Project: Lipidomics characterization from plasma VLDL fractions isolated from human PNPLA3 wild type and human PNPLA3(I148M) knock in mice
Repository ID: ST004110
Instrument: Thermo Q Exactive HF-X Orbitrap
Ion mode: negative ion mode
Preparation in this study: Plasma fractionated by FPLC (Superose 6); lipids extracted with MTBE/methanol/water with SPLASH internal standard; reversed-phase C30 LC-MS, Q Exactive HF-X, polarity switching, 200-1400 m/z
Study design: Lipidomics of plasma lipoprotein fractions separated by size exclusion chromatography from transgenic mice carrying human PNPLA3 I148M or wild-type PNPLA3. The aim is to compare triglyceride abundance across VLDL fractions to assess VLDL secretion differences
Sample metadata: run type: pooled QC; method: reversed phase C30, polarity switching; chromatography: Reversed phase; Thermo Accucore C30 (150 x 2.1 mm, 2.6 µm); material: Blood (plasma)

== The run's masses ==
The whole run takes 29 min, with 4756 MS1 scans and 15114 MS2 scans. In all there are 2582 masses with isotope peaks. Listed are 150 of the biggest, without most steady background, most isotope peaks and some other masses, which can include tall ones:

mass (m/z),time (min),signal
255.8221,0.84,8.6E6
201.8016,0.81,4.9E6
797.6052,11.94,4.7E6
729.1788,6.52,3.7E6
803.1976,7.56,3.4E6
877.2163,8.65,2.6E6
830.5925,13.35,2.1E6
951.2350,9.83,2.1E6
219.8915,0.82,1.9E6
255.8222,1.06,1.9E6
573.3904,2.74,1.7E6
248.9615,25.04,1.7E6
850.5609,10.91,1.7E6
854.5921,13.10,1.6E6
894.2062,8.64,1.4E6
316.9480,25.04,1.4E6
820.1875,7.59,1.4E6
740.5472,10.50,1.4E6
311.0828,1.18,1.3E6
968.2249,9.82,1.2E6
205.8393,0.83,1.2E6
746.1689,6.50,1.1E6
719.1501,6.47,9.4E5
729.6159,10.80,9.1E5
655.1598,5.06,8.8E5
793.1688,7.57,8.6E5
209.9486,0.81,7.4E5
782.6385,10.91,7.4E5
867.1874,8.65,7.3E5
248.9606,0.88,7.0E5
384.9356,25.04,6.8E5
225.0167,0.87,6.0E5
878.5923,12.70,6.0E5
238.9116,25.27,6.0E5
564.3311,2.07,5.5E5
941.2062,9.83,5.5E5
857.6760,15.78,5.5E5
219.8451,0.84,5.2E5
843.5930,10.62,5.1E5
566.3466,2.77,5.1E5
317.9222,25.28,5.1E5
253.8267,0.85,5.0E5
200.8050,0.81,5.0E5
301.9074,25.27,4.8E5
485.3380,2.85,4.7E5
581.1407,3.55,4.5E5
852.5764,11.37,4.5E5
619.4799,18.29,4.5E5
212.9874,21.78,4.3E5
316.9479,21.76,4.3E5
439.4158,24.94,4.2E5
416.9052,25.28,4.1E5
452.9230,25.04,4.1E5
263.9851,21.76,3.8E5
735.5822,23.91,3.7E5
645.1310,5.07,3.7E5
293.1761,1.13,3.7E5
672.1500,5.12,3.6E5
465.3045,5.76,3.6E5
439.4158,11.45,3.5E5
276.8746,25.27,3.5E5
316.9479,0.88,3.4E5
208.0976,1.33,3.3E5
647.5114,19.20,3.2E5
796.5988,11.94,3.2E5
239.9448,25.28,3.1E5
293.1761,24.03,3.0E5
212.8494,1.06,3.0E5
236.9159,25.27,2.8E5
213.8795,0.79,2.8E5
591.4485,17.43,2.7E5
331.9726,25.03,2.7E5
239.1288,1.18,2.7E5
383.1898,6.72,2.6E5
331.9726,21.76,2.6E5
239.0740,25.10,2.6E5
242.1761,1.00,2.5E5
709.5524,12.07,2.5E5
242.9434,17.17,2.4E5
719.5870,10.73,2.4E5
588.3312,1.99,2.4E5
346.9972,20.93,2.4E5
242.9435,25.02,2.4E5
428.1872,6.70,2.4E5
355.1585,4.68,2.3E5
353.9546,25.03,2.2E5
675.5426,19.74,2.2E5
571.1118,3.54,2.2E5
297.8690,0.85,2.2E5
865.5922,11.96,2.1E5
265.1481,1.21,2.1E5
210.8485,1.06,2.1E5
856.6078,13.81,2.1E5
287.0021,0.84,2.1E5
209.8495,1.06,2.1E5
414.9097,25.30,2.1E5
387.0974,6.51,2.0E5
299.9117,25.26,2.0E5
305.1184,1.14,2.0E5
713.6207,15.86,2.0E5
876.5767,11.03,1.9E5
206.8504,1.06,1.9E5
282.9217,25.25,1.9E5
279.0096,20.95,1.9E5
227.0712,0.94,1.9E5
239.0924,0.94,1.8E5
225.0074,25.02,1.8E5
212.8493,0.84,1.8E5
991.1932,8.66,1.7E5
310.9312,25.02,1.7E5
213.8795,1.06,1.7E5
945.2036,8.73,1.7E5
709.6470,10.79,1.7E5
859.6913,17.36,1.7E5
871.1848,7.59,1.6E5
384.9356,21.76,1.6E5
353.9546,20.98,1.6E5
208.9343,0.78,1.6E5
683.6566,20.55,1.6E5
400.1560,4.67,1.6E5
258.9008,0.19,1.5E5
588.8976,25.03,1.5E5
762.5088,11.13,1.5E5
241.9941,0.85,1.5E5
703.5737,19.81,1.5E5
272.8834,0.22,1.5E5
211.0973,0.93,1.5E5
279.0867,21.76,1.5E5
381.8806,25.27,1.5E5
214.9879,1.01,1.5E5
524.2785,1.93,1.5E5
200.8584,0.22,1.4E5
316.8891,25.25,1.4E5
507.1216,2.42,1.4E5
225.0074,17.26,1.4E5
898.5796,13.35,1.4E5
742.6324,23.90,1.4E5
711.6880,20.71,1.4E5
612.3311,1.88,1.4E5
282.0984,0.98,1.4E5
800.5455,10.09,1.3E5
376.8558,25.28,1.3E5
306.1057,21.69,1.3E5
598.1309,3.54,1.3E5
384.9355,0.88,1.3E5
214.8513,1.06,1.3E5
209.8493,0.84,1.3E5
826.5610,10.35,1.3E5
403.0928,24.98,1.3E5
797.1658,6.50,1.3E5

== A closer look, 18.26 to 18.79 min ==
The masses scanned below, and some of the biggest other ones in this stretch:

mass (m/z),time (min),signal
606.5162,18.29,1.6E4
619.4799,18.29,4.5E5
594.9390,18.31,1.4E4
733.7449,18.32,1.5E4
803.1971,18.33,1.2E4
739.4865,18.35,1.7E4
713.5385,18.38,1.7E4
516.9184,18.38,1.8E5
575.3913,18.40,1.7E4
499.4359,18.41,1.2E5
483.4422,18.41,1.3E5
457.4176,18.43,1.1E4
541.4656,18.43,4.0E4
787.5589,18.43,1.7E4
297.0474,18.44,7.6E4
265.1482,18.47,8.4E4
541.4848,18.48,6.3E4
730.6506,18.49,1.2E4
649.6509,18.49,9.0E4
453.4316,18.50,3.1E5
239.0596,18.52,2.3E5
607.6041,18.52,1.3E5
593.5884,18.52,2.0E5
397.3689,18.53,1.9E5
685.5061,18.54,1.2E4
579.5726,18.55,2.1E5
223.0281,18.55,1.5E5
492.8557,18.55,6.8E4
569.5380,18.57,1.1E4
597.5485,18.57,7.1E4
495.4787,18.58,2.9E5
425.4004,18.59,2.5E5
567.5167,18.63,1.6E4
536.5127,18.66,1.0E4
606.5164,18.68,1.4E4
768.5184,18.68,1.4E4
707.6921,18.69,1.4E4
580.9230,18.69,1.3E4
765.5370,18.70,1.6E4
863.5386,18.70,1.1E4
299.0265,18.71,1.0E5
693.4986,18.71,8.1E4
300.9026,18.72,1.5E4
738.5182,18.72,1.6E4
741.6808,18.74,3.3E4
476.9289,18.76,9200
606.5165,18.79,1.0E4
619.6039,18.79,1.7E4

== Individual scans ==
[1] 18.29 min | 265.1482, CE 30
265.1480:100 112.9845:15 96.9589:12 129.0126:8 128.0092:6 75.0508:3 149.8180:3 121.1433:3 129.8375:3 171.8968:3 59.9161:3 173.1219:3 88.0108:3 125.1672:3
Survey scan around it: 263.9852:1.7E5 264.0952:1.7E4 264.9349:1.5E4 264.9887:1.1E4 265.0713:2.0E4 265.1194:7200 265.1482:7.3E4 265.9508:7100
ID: The ion is C12H25O4S-. A better scan would help confirm this.

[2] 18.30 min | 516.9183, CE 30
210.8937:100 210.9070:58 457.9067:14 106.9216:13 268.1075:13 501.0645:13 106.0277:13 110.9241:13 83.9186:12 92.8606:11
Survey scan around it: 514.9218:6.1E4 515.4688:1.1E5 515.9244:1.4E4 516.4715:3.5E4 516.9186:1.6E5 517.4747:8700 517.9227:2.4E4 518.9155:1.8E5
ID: Reads as inorganic or metal-containing ion.

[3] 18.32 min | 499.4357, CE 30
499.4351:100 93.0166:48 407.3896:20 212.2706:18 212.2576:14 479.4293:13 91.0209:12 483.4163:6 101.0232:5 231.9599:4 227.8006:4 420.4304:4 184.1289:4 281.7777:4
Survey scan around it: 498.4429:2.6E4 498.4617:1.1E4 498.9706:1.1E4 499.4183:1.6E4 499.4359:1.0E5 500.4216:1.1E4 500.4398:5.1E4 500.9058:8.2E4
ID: Tentative composition C30H59O5-. Another ion of the same compound would help confirm this.

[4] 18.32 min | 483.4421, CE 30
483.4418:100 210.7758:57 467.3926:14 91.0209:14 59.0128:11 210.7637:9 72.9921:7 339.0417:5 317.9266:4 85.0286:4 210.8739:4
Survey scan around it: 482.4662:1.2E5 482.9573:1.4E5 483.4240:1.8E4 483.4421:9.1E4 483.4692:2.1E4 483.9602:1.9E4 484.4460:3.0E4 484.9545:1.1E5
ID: Tentative composition C30H59O4-. The spectrum may be mixed.

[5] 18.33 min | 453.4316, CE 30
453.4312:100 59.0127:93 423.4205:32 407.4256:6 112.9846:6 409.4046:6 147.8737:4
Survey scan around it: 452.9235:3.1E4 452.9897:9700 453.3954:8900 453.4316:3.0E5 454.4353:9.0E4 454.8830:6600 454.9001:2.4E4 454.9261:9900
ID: The ion is C29H57O3-.

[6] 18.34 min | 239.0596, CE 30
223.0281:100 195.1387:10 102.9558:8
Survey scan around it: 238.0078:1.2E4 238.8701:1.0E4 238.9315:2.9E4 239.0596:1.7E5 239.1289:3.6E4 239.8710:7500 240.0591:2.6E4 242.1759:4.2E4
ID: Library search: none. Formula candidates: C8H15O6S- 0.64; C11H12ClN2O2- 0.18. The first would be C8H16O6S as [M-H]-.

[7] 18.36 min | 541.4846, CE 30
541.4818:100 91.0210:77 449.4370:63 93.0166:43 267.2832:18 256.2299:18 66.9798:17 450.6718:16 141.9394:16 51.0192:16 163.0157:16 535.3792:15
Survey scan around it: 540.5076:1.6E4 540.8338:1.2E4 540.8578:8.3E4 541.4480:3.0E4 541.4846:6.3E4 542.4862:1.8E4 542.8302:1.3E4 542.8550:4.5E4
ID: The ion is C33H65O5-. Another ion of the same compound would help confirm this. Much of the strong signal is not assigned to this ion.

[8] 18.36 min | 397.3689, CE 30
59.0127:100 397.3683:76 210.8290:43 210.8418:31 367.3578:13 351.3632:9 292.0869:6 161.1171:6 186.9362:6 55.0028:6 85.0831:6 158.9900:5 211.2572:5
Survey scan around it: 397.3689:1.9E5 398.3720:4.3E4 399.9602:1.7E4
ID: The ion is C25H49O3-.

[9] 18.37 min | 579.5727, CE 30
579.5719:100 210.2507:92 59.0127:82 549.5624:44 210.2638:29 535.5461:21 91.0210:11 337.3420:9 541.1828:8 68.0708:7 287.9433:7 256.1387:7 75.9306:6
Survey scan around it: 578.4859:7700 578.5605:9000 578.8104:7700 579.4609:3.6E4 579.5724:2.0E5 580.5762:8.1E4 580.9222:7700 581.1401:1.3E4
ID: Tentative composition C38H75O3-.

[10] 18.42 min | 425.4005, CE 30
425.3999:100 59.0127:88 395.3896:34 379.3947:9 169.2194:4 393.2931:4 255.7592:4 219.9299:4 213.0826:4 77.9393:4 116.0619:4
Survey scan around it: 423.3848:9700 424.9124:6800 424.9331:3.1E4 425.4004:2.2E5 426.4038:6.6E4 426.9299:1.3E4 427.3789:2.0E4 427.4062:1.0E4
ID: The ion is C27H53O3-.

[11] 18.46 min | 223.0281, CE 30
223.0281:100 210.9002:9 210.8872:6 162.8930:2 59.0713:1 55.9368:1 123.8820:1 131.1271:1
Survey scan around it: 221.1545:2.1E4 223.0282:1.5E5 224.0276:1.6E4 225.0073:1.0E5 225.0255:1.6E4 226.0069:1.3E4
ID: Reads as inorganic or metal-containing ion.

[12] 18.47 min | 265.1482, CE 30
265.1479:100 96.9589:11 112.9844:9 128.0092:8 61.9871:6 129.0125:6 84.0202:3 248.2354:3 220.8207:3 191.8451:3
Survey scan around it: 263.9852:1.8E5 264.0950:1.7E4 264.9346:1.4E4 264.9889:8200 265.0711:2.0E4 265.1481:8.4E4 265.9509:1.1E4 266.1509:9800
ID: The ion is C12H25O4S-.

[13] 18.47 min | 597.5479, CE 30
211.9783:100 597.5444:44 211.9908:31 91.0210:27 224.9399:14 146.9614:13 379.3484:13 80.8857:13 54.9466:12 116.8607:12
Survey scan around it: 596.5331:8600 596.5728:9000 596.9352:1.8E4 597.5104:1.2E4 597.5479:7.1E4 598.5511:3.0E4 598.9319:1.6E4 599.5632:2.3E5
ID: Reads as inorganic or metal-containing ion.

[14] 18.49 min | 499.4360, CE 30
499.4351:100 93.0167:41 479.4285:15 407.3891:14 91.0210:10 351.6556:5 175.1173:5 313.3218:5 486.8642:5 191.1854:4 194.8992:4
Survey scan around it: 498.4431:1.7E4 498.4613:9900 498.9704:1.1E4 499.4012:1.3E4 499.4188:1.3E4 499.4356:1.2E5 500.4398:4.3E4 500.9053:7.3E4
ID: Tentative composition C30H59O5-. Another ion of the same compound would help confirm this.

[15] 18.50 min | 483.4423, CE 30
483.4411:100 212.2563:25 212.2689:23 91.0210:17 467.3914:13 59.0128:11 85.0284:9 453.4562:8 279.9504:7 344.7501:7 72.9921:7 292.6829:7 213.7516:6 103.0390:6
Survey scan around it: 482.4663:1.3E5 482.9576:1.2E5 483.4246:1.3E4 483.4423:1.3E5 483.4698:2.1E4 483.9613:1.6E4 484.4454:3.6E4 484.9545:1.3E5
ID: Tentative composition C30H59O4-. The spectrum may be mixed.

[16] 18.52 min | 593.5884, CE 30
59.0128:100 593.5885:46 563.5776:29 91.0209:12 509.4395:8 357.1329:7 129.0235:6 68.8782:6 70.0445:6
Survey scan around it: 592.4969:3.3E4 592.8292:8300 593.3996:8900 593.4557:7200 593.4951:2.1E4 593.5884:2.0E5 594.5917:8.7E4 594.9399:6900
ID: Tentative composition C39H77O3-.
Fragment ions: 59.0128 C2H3O2-; 563.5776 C38H75O2- loss of CH2O; 593.5885 C39H77O3- (precursor)

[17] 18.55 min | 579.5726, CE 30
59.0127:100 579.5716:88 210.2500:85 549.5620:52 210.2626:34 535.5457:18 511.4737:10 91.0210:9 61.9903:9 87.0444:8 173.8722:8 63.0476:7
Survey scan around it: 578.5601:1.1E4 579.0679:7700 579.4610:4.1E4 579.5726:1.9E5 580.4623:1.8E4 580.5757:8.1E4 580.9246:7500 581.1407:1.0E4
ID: Tentative composition C38H75O3-.

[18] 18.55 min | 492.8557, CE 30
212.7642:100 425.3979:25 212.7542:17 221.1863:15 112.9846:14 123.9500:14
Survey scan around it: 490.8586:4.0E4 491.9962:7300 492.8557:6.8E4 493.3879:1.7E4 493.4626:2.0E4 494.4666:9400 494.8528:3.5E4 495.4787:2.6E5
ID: Reads as inorganic or metal-containing ion.

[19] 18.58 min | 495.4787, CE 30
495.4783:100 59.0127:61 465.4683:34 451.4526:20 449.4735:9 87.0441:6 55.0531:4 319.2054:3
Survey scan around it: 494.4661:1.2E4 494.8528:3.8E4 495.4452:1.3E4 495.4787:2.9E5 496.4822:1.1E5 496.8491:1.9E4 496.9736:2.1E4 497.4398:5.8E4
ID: The ion is C32H63O3-.

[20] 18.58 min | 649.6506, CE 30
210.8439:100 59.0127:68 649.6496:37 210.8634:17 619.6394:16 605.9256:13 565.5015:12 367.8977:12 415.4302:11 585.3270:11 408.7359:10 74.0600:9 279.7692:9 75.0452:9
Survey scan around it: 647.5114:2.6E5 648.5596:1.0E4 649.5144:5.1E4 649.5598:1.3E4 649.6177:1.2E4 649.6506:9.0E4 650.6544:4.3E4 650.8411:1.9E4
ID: Reads as inorganic or metal-containing ion.

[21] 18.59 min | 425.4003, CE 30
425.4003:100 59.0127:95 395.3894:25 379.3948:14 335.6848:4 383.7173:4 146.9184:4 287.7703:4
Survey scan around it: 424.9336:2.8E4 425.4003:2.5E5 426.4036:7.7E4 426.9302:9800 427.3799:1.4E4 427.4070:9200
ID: The ion is C27H53O3-. Likely class: Fatty Acyls.
Fragment ions: 59.0127 C2H3O2-; 379.3948 C26H51O- loss of CH2O2; 395.3894 C26H51O2- loss of CH2O; 425.4003 C27H53O3- (precursor)

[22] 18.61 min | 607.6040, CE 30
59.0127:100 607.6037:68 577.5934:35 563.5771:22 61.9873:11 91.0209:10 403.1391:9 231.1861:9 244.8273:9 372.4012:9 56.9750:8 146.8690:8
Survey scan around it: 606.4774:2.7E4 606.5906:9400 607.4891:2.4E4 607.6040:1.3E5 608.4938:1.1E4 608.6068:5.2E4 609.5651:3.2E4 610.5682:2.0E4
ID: Tentative composition C40H79O3-.
Fragment ions: 59.0127 C2H3O2-; 563.5771 C38H75O2- loss of C2H4O; 577.5934 C39H77O2- loss of CH2O; 607.6037 C40H79O3- (precursor)

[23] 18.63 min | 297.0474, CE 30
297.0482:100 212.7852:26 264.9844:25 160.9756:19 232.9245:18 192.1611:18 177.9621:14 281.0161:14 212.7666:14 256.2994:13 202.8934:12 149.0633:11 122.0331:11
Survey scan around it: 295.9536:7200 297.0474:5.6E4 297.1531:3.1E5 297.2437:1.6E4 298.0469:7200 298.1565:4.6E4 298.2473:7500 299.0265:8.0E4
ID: Reads as inorganic or metal-containing ion. The spectrum may be mixed.

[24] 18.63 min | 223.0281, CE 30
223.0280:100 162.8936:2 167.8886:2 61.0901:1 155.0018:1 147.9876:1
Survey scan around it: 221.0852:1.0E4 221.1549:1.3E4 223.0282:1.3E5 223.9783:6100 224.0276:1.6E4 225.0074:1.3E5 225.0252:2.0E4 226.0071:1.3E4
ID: Reads as inorganic or metal-containing ion.

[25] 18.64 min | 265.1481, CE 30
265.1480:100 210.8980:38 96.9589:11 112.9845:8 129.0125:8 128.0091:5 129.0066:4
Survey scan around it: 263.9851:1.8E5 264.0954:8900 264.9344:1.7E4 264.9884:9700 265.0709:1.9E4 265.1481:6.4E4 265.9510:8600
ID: The ion is C12H25O4S-. A better scan would help confirm this.

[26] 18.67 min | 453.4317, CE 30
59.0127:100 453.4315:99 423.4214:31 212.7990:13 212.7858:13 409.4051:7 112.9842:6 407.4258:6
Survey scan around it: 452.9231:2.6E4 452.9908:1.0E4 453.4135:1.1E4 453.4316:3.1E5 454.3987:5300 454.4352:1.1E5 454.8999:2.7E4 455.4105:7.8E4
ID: The ion is C29H57O3-.

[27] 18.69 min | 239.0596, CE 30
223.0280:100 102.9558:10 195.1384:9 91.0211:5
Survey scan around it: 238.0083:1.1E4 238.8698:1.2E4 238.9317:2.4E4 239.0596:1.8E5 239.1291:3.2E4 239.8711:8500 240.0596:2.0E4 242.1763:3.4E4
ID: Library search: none. Formula candidates: C8H15O6S- 0.58; C11H12ClN2O2- 0.13. The first would be C8H16O6S as [M-H]-.

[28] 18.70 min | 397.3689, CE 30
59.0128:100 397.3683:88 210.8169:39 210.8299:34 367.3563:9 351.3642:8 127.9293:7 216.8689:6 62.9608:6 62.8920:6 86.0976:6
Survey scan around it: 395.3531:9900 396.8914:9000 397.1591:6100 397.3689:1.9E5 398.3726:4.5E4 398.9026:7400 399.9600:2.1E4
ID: The ion is C25H49O3-. Likely class: Fatty Acyls.
Fragment ions: 59.0128 C2H3O2-; 397.3683 C25H49O3- (precursor)

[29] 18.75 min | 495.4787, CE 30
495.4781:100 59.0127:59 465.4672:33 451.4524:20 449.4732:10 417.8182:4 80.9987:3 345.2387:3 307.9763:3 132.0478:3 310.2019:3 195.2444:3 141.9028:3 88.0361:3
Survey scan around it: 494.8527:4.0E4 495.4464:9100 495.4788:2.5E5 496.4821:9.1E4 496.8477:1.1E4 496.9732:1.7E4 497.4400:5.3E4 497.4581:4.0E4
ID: The ion is C32H63O3-.
Fragment ions: 59.0127 C2H3O2-; 449.4732 C31H61O- loss of CH2O2; 451.4524 C30H59O2- loss of C2H4O; 465.4672 C31H61O2- loss of CH2O; 495.4781 C32H63O3- (precursor)

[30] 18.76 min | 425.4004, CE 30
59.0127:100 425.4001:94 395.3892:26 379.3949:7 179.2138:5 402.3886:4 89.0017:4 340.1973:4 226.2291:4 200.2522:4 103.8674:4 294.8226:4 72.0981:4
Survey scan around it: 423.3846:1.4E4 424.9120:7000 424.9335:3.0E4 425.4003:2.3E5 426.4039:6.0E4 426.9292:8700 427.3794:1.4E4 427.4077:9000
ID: The ion is C27H53O3-.

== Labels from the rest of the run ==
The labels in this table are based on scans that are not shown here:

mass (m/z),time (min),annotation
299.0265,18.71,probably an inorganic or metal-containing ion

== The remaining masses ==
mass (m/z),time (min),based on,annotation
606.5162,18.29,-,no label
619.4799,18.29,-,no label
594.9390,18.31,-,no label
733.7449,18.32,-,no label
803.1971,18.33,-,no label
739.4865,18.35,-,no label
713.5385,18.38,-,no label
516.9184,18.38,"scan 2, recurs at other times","probably an inorganic or metal-containing ion (perhaps background, or a peak's tail)"
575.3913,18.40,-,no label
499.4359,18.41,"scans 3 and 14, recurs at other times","tentatively C30H59O5- (perhaps background, or a peak's tail)"
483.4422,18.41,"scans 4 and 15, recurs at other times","tentatively C30H59O4- (the spectrum may be mixed) (perhaps background, or a peak's tail)"
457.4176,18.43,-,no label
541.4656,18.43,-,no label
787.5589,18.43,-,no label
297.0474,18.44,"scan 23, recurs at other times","probably an inorganic or metal-containing ion (perhaps background, or a peak's tail)"
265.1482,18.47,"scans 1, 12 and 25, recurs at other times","probably C12H25O4S- (perhaps background, or a peak's tail)"
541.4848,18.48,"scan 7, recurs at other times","probably C33H65O5- (the spectrum may be mixed) (perhaps background, or a peak's tail)"
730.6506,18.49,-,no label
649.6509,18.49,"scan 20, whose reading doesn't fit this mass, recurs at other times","no label (perhaps background, or a peak's tail)"
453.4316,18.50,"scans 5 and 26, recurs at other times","probably C29H57O3- (perhaps background, or a peak's tail)"
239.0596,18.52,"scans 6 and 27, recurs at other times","no label (perhaps background, or a peak's tail)"
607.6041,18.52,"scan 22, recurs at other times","tentatively C40H79O3- (perhaps background, or a peak's tail)"
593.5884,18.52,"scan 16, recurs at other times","tentatively C39H77O3- (perhaps background, or a peak's tail)"
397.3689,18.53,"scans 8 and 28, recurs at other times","probably C25H49O3- (perhaps background, or a peak's tail)"
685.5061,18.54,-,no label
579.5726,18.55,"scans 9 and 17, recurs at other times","tentatively C38H75O3- (perhaps background, or a peak's tail)"
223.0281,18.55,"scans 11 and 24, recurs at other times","probably an inorganic or metal-containing ion (perhaps background, or a peak's tail)"
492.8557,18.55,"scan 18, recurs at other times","probably an inorganic or metal-containing ion (perhaps background, or a peak's tail)"
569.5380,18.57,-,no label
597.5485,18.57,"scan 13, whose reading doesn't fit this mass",no label
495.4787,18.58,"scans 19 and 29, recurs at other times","probably C32H63O3- (perhaps background, or a peak's tail)"
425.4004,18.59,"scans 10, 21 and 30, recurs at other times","probably C27H53O3- (perhaps background, or a peak's tail)"
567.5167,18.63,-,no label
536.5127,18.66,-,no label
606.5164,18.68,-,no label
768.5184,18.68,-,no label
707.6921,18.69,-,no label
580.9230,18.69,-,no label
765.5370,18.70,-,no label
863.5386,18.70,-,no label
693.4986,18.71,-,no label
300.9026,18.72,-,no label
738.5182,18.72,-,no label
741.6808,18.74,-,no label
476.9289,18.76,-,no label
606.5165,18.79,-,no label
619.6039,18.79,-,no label